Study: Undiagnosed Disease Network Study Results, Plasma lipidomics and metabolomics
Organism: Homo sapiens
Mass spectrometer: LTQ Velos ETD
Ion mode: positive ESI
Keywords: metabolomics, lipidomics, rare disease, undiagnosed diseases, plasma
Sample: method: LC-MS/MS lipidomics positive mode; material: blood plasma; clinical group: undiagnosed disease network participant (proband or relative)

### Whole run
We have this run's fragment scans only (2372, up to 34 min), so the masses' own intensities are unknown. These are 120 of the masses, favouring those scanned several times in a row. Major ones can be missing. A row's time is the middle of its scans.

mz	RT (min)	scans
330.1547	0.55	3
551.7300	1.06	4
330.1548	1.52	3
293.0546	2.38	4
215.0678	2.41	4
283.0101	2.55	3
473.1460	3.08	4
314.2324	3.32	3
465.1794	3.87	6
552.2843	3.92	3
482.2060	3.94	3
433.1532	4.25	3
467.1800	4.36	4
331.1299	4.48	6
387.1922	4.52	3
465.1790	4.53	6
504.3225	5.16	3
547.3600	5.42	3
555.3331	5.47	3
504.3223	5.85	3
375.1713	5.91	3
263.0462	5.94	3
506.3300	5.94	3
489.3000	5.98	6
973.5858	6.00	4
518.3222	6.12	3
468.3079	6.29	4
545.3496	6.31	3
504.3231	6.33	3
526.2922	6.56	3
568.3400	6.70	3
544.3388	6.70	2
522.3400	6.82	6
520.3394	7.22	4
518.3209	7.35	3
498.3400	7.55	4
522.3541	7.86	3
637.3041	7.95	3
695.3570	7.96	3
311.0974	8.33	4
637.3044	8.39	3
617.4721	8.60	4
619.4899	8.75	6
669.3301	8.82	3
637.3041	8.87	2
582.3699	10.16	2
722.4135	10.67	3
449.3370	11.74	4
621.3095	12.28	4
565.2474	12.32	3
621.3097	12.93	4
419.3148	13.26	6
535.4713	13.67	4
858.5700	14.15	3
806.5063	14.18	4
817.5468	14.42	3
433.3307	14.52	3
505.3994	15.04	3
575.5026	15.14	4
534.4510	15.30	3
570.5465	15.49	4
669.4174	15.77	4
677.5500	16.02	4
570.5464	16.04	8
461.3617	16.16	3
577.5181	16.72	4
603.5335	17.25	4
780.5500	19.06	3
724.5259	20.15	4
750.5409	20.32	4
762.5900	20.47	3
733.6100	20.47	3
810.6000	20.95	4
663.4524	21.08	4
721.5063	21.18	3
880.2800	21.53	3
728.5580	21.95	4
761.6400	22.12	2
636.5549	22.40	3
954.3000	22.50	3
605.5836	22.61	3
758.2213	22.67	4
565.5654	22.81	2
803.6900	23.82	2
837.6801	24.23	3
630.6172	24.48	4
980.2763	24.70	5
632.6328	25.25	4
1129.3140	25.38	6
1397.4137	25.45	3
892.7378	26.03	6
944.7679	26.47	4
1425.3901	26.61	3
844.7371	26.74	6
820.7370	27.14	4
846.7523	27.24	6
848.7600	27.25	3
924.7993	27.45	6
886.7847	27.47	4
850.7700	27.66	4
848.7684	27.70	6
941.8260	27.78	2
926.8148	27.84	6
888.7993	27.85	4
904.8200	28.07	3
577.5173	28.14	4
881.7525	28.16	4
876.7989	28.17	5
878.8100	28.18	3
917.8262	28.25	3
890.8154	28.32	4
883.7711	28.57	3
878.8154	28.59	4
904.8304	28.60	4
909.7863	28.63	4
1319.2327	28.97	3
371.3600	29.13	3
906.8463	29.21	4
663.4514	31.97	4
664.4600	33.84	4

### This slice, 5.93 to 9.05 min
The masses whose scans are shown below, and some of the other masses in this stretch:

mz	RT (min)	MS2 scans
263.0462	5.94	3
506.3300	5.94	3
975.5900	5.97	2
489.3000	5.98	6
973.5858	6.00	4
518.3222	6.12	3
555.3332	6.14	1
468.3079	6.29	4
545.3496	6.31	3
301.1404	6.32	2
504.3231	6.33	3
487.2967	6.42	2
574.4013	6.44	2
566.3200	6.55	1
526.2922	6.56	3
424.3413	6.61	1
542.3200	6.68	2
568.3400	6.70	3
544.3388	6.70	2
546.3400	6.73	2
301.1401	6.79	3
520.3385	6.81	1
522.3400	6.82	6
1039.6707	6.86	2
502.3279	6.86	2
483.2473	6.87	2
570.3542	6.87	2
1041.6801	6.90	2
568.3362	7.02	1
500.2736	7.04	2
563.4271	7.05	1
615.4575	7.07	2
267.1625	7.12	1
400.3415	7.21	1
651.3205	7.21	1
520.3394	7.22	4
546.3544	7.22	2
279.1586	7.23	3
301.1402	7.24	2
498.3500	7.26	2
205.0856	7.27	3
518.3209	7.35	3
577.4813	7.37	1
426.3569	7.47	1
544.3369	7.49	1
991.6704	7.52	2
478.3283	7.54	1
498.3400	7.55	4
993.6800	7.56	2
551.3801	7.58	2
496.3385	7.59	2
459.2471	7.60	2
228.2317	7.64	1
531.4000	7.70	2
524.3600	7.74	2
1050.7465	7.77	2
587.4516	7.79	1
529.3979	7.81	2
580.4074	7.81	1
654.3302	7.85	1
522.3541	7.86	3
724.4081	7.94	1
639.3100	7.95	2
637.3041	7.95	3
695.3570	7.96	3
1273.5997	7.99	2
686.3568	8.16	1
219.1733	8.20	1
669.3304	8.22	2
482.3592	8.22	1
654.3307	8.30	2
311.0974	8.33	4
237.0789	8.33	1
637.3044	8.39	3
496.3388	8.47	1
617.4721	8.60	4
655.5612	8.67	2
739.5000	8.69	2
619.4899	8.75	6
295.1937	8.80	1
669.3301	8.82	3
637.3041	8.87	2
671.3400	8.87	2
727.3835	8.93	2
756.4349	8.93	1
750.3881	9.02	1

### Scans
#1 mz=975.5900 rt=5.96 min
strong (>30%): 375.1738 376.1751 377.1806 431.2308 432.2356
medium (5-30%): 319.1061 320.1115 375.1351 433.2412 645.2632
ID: Tentative composition C58H87O8P2+. What was isolated is the M+2 isotope of that ion.

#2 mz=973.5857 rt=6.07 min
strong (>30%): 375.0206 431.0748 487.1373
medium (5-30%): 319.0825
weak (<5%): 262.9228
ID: Tentative composition C58H87O8P2+. A better scan would help confirm this.

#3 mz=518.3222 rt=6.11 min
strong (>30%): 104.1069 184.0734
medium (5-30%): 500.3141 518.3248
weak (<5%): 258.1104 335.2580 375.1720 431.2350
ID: Fragments are those of a lysophosphatidylcholine. Mass fits LPC 18:3, C26H48NO7P, as [M+H]+.

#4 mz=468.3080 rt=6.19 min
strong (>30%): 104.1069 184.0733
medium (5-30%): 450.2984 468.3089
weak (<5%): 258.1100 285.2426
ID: Assigned product ions: 184.0733 C5H15NO4P+, 104.1069 C5H14NO+. lysophosphatidylcholine; LPC 14:0; C22H46NO7P; [M+H]+.

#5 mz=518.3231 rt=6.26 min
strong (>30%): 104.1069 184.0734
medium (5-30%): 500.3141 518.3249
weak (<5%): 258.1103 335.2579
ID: [M+H]+ of LPC 18:3, C26H48NO7P (rule-based lipid annotation).

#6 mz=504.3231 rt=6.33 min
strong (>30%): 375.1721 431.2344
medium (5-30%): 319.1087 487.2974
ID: Precursor loses NH3 to 487.2974. Assigned ions: 431.2344 C25H36O4P+, 375.1721 C21H28O4P+. Tentative composition C29H47NO4P+.
Chance of each structure for C29H43O4P [M+NH4]+:
  CC(C)(C)c1cc2c(c(C(C)(C)C)c1)OP(=O)(O)Oc1c(cc(C(C)(C)C)cc1C(C)(C)C)C2, p=47%
  not listed, p=53%

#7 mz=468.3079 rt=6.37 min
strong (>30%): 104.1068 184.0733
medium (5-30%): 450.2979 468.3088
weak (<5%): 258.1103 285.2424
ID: Peaks explained: 184.0733 C5H15NO4P+, 104.1068 C5H14NO+. Fragments are those of a lysophosphatidylcholine. Mass fits LPC 14:0, C22H46NO7P, as [M+H]+. The spectrum gives chain length, not branching or attachment site.

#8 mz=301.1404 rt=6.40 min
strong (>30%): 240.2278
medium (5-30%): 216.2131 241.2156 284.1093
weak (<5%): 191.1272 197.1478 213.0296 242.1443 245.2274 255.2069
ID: The ion is C16H22NaO4+. Another ion of the same compound would help confirm this.

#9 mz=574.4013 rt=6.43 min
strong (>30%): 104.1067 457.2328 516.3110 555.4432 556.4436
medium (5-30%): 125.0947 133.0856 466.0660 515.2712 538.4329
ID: By mass alone: 133.0856 C6H13O3+, 104.1067 C5H14NO+.

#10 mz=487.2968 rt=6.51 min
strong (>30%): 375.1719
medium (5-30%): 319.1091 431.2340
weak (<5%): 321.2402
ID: Precursor loses C4H8 to 431.2340. Fragment formulas: 431.2340 C25H36O4P+, 375.1719 C21H28O4P+. [M+H]+ of C29H43O4P; best candidate, uncertain: CC(C)(C)c1cc2c(c(C(C)(C)C)c1)OP(=O)(O)Oc1c(cc(C(C)(C)C)cc1C(C)(C)C)C2.
Chance of each structure for C29H43O4P [M+H]+:
  CC(C)(C)c1cc2c(c(C(C)(C)C)c1)OP(=O)(O)Oc1c(cc(C(C)(C)C)cc1C(C)(C)C)C2, p=53%
  CC(C)(C)c1ccc2c(C(C)(C)C)c1Cc1c(C(C)(C)C)ccc(c1C(C)(C)C)OP(=O)(O)O2, p=4%
  COP1(=O)Oc2c(cc(C(C)(C)C)cc2C(C)(C)C)-c2cc(C(C)(C)C)cc(C(C)(C)C)c2O1, p=4%
  CC(C)(C)c1cc2c(c(C(C)(C)C)c1)Cc1c(cc(C(C)(C)C)cc1C(C)(C)C)OP(=O)(O)O2, p=4%
  not listed, p=35%

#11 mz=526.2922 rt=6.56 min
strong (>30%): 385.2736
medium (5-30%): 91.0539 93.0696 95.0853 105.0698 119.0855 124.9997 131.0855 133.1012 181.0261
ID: Fragments are those of a lysophosphatidylethanolamine. Mass fits LPE 22:6, C27H44NO7P, as [M+H]+.

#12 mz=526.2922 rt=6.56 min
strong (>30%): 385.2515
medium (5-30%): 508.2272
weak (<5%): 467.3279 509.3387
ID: Probably LPE 22:6, C27H44NO7P, as [M+H]+. A better scan would help confirm this.

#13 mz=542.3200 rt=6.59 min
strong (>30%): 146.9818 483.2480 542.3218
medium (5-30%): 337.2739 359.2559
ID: C26H50NNaO7P+; most likely C26H50NO7P as [M+Na]+. No structure assigned.

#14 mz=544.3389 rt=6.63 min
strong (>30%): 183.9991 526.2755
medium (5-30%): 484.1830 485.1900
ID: Tentative composition C28H51NO7P+. A better scan would help confirm this. Much of the strong signal is not assigned to this ion.

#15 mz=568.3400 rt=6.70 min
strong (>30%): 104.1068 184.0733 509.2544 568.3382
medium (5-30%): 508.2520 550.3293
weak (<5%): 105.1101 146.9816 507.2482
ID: Precursor loses H2O to 550.3293. Tentatively the lipid LPC 22:6 (C30H50NO7P, [M+H]+).

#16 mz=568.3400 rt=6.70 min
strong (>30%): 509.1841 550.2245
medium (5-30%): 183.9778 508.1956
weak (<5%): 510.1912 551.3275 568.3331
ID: The ion is C30H51NO7P+. A better scan would help confirm this. Much of the strong signal is not assigned to this ion.

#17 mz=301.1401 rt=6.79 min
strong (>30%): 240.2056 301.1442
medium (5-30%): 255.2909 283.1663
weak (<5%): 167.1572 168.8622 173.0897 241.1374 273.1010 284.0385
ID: Tentative composition C16H22NaO4+. A better scan would help confirm this. Much of the strong signal is not assigned to this ion.

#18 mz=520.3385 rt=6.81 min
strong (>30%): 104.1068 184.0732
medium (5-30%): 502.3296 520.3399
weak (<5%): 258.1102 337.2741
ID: LPC 18:2, C26H50NO7P, [M+H]+; lysophosphatidylcholine by its class-specific fragments.

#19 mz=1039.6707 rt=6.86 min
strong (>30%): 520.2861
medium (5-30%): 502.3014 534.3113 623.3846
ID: Comes out with scan 18, and the two masses fit one molecule, C26H50NO7P, as [M+H]+ there and [2M+H]+ here. So this ion is probably C52H101N2O14P2+.

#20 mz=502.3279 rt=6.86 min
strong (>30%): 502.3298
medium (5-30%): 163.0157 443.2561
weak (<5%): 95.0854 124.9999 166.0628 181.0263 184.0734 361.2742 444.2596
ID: Precursor loses C3H9N to 443.2561. Fragments: 443.2561 C23H40O6P+, 163.0157 C5H8O4P+, 124.9999 C2H6O4P+. Tentative composition C26H49NO6P+.

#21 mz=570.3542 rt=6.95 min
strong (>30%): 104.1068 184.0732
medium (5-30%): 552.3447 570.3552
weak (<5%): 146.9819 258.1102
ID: [M+H]+ of LPC 22:5, C30H52NO7P.

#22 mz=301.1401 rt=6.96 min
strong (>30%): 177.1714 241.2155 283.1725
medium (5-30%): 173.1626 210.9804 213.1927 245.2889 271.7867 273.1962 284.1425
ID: Tentative composition C16H22NaO4+. A better scan would help confirm this.

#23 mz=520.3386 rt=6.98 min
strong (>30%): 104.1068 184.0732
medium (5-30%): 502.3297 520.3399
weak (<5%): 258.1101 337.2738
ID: Fragments are those of a lysophosphatidylcholine. Mass fits LPC 18:2, C26H50NO7P, as [M+H]+. Double-bond position and branching are not determined.

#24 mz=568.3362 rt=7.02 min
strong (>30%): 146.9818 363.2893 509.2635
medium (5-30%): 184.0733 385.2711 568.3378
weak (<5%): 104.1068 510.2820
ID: [M+Na]+ of LPC 20:3, C28H52NO7P.

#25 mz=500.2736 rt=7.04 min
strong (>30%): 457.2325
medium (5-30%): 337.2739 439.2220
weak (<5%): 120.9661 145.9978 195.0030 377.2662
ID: Assigned product ions: 457.2325 C21H39NaO7P+, 439.2220 C21H37NaO6P+, 337.2739 C21H37O3+. Tentatively the lipid LPE 18:2 (C23H44NO7P, [M+Na]+).

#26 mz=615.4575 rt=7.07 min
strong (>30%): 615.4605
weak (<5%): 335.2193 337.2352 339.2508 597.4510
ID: Assigned product ions: 339.2508 C18H36NaO4+, 337.2352 C18H34NaO4+, 335.2193 C18H32NaO4+. The ion is C36H64NaO6+.

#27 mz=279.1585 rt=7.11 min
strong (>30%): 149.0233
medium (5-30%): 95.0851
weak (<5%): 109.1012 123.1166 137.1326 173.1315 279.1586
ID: Fragments: 149.0233 C8H5O3+, 109.1012 C8H13+, 95.0851 C7H11+. [M+H]+ of C16H22O4; a weak lead is Dibutyl phthalate, CCCCOC(=O)c1ccccc1C(=O)OCCCC or something close to it. Class: Benzene and substituted derivatives.

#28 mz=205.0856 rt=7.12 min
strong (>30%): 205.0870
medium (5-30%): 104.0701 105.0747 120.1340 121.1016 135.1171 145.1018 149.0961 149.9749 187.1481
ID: Assigned ions: 149.0961 C10H13O+, 121.1016 C9H13+. Tentative composition C12H13O3+.

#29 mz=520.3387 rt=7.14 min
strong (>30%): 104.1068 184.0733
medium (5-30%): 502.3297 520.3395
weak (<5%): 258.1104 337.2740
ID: Level 3: LPC 18:2 | C26H50NO7P | [M+H]+.

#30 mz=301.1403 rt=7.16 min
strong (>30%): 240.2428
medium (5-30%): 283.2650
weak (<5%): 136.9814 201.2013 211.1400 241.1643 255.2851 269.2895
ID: The ion is C16H22NaO4+. Another ion of the same compound would help confirm this.

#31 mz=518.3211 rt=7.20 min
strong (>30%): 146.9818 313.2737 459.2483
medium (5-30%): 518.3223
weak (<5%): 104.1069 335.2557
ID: Precursor loses C3H9N to 459.2483. Assigned product ions: 459.2483 C21H41NaO7P+, 313.2737 C19H37O3+, 146.9818 C2H5NaO4P+. Tentatively the lipid LPC 16:0 (C24H50NO7P, [M+Na]+).

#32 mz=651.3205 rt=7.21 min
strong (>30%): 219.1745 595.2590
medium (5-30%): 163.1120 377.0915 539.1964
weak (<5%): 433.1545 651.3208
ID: Precursor loses C4H8 to 595.2590. By mass alone: 163.1120 C11H15O+. Formula candidates: C30H51O15+ 0.87. If right, neutral C30H50O15, [M+H]+.

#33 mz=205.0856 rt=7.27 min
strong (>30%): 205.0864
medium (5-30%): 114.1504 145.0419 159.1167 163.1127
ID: Tentative composition C12H13O3+. A better scan would help confirm this.

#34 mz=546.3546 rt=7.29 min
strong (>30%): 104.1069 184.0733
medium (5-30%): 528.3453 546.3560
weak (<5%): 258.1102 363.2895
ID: Assigned product ions: 528.3453 C28H51NO6P+, 184.0733 C5H15NO4P+, 104.1069 C5H14NO+. Level 3: LPC 20:3 | C28H52NO7P | [M+H]+.

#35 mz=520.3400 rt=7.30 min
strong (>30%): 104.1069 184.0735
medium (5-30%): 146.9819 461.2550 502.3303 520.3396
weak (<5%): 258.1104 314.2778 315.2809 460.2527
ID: Tentatively the lipid LPC 18:2 (C26H50NO7P, [M+H]+).

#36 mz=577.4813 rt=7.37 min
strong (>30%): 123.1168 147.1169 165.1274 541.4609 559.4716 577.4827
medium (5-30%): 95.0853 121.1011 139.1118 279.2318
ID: Precursor loses H2O to 559.4716, 2 H2O to 541.4609. Tentative composition C36H65O5+. A better scan would help confirm this.

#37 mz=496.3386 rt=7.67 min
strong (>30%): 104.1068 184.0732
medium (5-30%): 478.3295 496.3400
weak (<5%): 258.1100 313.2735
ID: Lipid: LPC 16:0 (C24H50NO7P, [M+H]+).

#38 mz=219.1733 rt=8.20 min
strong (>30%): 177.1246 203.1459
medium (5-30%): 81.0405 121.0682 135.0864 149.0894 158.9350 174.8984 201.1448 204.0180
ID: Tentative composition C15H23O+. A better scan would help confirm this. Much of the strong signal is not assigned to this ion.

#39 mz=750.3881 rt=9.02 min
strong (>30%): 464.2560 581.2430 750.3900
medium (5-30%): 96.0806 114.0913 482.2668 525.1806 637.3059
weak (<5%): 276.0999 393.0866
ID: By mass alone: 114.0913 C6H12NO+, 96.0806 C6H10N+.

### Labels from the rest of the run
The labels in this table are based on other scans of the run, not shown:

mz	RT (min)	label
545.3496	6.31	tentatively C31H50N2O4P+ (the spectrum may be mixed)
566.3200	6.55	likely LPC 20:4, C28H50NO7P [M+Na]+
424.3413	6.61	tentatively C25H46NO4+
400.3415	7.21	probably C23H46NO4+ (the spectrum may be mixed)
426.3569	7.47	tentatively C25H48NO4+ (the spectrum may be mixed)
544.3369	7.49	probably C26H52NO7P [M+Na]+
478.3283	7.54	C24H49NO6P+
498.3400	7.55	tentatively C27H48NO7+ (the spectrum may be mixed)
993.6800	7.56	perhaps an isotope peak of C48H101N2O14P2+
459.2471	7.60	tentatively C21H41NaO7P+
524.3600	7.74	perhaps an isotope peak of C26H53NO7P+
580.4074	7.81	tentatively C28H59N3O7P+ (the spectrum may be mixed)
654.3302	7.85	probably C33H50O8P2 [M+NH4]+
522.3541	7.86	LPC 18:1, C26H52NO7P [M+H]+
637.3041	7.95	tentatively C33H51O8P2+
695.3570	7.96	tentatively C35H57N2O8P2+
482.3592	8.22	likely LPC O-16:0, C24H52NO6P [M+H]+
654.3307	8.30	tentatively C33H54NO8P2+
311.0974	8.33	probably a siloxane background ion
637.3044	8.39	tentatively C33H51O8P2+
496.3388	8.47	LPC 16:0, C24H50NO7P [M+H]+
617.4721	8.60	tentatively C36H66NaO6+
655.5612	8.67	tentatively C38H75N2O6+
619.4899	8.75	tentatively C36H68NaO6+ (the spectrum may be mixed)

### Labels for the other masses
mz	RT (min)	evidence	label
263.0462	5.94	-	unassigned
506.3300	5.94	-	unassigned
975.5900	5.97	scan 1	perhaps an isotope peak of C58H87O8P2+
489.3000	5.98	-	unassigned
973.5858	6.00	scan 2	tentatively C58H87O8P2+
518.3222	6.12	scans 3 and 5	LPC 18:3, C26H48NO7P [M+H]+
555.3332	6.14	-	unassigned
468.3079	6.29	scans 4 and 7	LPC 14:0, C22H46NO7P [M+H]+
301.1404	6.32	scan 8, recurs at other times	probably C16H22NaO4+ (perhaps background, or a peak's tail)
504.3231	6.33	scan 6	tentatively C29H47NO4P+
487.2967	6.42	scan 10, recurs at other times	tentatively CC(C)(C)c1cc2c(c(C(C)(C)C)c1)OP(=O)(O)Oc1c(cc(C(C)(C)C)cc1C(C)(C)C)C2, C29H43O4P [M+H]+, usually a lab contaminant (perhaps background, or a peak's tail)
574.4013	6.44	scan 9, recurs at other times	unassigned (perhaps background, or a peak's tail)
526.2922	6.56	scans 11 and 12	LPE 22:6, C27H44NO7P [M+H]+
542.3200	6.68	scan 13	probably C26H50NO7P [M+Na]+
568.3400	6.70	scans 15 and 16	tentatively LPC 22:6, C30H50NO7P [M+H]+
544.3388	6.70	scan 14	tentatively C28H51NO7P+ (the spectrum may be mixed)
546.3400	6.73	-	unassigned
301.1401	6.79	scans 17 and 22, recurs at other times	tentatively C16H22NaO4+ (the spectrum may be mixed) (perhaps background, or a peak's tail)
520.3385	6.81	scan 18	LPC 18:2, C26H50NO7P [M+H]+
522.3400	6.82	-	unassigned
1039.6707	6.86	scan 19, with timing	probably [2M+H]+ of the molecule that gives 520.3385 (LPC 18:2)
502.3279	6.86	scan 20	tentatively C26H49NO6P+
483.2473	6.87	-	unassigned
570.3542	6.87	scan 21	LPC 22:5, C30H52NO7P [M+H]+
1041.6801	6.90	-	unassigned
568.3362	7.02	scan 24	LPC 20:3, C28H52NO7P [M+Na]+
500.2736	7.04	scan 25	tentatively LPE 18:2, C23H44NO7P [M+Na]+
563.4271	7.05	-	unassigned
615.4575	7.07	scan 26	C36H64NaO6+
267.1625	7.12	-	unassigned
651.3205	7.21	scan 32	unassigned
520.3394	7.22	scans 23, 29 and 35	LPC 18:2, C26H50NO7P [M+H]+
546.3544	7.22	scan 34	LPC 20:3, C28H52NO7P [M+H]+
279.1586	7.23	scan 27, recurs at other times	tentatively Dibutyl phthalate or an isomer, C16H22O4 [M+H]+, usually a lab contaminant (perhaps background, or a peak's tail)
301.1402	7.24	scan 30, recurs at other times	probably C16H22NaO4+ (perhaps background, or a peak's tail)
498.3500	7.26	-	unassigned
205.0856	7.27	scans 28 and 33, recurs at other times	tentatively C12H13O3+ (perhaps background, or a peak's tail)
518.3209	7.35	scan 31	tentatively LPC 16:0, C24H50NO7P [M+Na]+
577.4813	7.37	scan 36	tentatively C36H65O5+
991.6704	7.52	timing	probably [2M+H]+ of the molecule that gives 496.3385 (LPC 16:0)
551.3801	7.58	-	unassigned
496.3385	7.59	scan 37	LPC 16:0, C24H50NO7P [M+H]+
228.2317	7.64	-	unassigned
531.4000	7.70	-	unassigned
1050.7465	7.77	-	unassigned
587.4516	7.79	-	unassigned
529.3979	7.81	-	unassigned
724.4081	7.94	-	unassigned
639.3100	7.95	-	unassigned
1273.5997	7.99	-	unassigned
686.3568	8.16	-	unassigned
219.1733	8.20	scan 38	tentatively C15H23O+ (the spectrum may be mixed)
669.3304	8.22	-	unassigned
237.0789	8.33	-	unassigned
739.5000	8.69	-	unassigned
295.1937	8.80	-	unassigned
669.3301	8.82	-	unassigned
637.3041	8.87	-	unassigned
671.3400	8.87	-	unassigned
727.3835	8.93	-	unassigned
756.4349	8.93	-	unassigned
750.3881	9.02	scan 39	unassigned

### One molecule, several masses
- At 6.81 min, 2 masses probably come from one molecule, LPC 18:2 (C26H50NO7P): 520.3385 [M+H]+ and 1039.6707 [2M+H]+.
- At 7.59 min, 2 masses probably come from one molecule, LPC 16:0 (C24H50NO7P): 496.3385 [M+H]+ and 991.6704 [2M+H]+.